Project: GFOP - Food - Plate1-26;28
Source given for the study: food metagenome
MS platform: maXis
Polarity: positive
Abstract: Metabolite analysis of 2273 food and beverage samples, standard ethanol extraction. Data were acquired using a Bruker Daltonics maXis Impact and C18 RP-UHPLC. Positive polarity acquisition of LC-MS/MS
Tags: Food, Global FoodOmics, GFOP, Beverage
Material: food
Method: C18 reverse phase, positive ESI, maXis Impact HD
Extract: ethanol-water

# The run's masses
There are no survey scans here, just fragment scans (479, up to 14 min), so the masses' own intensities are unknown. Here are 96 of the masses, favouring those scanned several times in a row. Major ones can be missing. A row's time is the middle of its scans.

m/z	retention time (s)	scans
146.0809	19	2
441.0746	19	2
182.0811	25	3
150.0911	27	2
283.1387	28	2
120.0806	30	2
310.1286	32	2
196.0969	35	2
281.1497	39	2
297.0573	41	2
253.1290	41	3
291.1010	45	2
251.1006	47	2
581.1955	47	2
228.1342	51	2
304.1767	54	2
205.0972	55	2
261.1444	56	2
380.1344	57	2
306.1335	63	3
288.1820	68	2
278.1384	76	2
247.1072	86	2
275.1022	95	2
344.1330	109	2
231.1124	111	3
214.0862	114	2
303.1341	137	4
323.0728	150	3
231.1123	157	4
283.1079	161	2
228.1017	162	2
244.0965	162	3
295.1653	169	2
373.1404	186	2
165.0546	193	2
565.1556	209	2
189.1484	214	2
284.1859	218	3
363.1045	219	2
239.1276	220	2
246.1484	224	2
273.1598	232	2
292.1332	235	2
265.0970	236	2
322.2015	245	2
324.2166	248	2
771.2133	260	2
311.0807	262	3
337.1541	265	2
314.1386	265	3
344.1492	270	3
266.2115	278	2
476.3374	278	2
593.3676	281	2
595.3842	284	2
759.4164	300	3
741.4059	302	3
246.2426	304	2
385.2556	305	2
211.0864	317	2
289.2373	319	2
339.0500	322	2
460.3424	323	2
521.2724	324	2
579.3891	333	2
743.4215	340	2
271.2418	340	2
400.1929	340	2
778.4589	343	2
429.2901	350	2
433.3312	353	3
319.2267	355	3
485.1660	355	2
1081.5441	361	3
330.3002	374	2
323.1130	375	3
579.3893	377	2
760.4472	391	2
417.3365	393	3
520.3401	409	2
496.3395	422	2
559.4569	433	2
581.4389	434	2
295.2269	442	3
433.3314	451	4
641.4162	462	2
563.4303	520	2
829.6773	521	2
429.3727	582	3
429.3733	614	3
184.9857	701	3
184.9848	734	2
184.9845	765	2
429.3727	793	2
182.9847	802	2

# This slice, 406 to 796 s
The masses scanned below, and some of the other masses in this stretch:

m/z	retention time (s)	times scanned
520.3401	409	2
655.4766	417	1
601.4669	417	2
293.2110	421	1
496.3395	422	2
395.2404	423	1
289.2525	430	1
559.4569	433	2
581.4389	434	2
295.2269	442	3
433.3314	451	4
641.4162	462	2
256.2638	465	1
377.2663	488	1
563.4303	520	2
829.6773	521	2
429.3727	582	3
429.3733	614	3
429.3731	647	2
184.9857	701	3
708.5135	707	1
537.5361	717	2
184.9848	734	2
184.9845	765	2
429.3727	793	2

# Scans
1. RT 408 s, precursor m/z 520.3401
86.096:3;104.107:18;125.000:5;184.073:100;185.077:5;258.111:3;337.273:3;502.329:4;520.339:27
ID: Level 3: LPC 18:2 | C26H50NO7P | [M+H]+.
Peak assignments: 104.107 = C5H14NO+ | 125.000 = C2H6O4P+ | 184.073 = C5H15NO4P+ | 520.339 = C26H51NO7P+ (precursor)

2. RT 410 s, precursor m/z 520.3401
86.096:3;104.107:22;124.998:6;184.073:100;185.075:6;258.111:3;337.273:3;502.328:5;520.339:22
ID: Fragments are those of a lysophosphatidylcholine. Mass fits LPC 18:2, C26H50NO7P, as [M+H]+. Double-bond position and branching are not determined.
Peak assignments: 104.107 = C5H14NO+ | 184.073 = C5H15NO4P+ | 502.328 = C26H49NO6P+ (H2O lost) | 520.339 = C26H51NO7P+ (precursor)

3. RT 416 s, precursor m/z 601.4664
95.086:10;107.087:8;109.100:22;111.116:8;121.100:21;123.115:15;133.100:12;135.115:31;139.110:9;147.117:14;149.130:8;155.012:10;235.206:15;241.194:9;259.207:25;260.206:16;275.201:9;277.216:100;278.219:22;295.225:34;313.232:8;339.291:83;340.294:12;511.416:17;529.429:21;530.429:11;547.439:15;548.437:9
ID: Ion formula probably C34H65O8+. This scan alone may not settle the call.

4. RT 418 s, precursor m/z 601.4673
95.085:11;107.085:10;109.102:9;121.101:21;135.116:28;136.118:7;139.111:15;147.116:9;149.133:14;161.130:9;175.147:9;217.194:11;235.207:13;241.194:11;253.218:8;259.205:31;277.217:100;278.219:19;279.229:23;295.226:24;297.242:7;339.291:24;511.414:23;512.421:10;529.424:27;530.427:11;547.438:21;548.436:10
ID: Ion C34H65O8+, likely [M+H]+ of C34H64O8; structure open. (p = 0.90).
Peak assignments: 95.085 = C7H11+ | 107.085 = C8H11+ | 109.102 = C8H13+ | 121.101 = C9H13+ | 135.116 = C10H15+ | 139.111 = C9H15O+ | 147.116 = C11H15+ | 241.194 = C18H25+ | 259.205 = C18H27O+ | 277.217 = C18H29O2+ | 295.226 = C18H31O3+ | 297.242 = C18H33O3+ | 511.414 = C34H55O3+ | 529.424 = C34H57O4+

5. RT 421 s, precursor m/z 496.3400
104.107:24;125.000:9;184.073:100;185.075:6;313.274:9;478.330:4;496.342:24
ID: LPC 16:0, C24H50NO7P, [M+H]+; lysophosphatidylcholine by its class-specific fragments.
Peak assignments: 104.107 = C5H14NO+ | 125.000 = C2H6O4P+ | 184.073 = C5H15NO4P+ | 313.274 = C19H37O3+ (C5H14NO4P lost) | 496.342 = C24H51NO7P+ (precursor)

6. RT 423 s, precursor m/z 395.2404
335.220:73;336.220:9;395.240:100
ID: Ion formula probably C20H36NaO6+. This ion alone may not settle the call. (p = 0.65).
Peak assignments: 335.220 = C20H31O4+ | 395.240 = C20H36NaO6+ (precursor)

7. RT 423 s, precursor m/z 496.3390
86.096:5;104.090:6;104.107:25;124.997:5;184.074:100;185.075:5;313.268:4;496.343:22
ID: LPC 16:0, C24H50NO7P, [M+H]+; lysophosphatidylcholine by its class-specific fragments. Branching and the place of the chain on the backbone are not determined.
Peak assignments: 86.096 = C5H12N+ | 104.107 = C5H14NO+ | 184.074 = C5H15NO4P+ | 496.343 = C24H51NO7P+ (precursor)

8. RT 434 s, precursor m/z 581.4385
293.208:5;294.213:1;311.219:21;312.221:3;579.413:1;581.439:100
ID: Ion C32H62NaO7+, likely [M+Na]+ of C32H62O7; structure open. (p = 0.94).
Peak assignments: 293.208 = C16H30NaO3+ | 311.219 = C16H32NaO4+ | 581.439 = C32H62NaO7+ (precursor)

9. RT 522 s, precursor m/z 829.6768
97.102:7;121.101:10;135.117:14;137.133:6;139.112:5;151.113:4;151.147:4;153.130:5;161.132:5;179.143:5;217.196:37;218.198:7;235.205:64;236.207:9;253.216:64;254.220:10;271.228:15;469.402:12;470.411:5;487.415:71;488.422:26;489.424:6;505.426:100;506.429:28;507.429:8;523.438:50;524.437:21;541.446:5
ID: Fragments with one fitting formula: 137.133 C10H17+, 135.117 C10H15+, 121.101 C9H13+.

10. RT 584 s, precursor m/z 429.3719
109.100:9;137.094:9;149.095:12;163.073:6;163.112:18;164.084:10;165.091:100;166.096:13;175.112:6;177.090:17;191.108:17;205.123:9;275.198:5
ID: Ion formula C29H49O2+; adduct and structure open. (p = 0.98). Class: Prenol lipids.
Chance of each structure for C29H48O2 [M+H]+: Cc1c(C)c2c(c(C)c1O)CCC(C)(C=CCC(C)CCCC(C)CCCC(C)C)O2 0.26 | something else 0.74
Peak assignments: 109.100 = C8H13+ | 163.112 = C11H15O+ | 165.091 = C10H13O2+ | 175.112 = C12H15O+ | 177.090 = C11H13O2+

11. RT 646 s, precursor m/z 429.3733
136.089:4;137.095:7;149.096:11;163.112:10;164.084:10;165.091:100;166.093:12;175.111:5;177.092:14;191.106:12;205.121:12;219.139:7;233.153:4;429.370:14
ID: Ion formula C29H49O2+; adduct and structure open. (p = 0.98).
Chance of each structure for C29H48O2 [M+H]+: Cc1c(C)c2c(c(C)c1O)CCC(C)(C=CCC(C)CCCC(C)CCCC(C)C)O2 0.26 | something else 0.74
Peak assignments: 137.095 = C9H13O+ | 149.096 = C10H13O+ | 163.112 = C11H15O+ | 164.084 = C10H12O2+• | 165.091 = C10H13O2+ | 175.111 = C12H15O+ | 177.092 = C11H13O2+ | 191.106 = C12H15O2+ | 205.121 = C13H17O2+ | 233.153 = C15H21O2+ (C14H28 lost) | 429.370 = C29H49O2+ (precursor)

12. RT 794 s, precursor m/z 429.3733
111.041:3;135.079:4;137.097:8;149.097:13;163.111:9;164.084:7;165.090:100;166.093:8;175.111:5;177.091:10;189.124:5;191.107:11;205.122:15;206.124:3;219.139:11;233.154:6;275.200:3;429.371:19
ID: Ion formula C29H49O2+; adduct and structure open. (p = 0.98). Class: Prenol lipids.
Chance of each structure for C29H48O2 [M+H]+: Cc1c(C)c2c(c(C)c1O)CCC(C)(C=CCC(C)CCCC(C)CCCC(C)C)O2 0.26 | something else 0.74
Peak assignments: 163.111 = C11H15O+ | 165.090 = C10H13O2+ | 175.111 = C12H15O+ | 177.091 = C11H13O2+ | 205.122 = C13H17O2+ | 429.371 = C29H49O2+ (precursor)

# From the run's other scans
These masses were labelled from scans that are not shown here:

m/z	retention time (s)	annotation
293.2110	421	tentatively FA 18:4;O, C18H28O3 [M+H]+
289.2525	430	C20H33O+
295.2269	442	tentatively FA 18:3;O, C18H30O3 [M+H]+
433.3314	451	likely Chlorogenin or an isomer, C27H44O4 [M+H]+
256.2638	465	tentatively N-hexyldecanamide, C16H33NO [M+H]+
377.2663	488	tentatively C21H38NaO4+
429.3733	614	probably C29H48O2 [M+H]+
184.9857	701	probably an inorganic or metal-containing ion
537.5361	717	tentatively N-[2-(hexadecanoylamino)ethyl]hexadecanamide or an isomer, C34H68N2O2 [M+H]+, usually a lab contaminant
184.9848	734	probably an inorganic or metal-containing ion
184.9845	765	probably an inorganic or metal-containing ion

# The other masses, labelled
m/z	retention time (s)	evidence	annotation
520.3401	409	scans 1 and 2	LPC 18:2, C26H50NO7P [M+H]+
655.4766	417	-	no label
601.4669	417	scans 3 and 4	probably C34H64O8 [M+H]+
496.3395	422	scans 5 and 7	LPC 16:0, C24H50NO7P [M+H]+
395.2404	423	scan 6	tentatively C20H36NaO6+
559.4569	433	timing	probably [M+H]+ of the molecule that gives 581.4389 (C32H62O7)
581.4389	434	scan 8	probably C32H62O7 [M+Na]+
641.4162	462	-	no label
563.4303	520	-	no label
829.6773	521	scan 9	no label
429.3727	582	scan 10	C29H49O2+
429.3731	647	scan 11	C29H49O2+
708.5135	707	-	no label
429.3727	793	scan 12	C29H49O2+

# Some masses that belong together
- At 434 s, 2 masses probably come from one molecule, C32H62O7: 581.4389 [M+Na]+ and 559.4569 [M+H]+.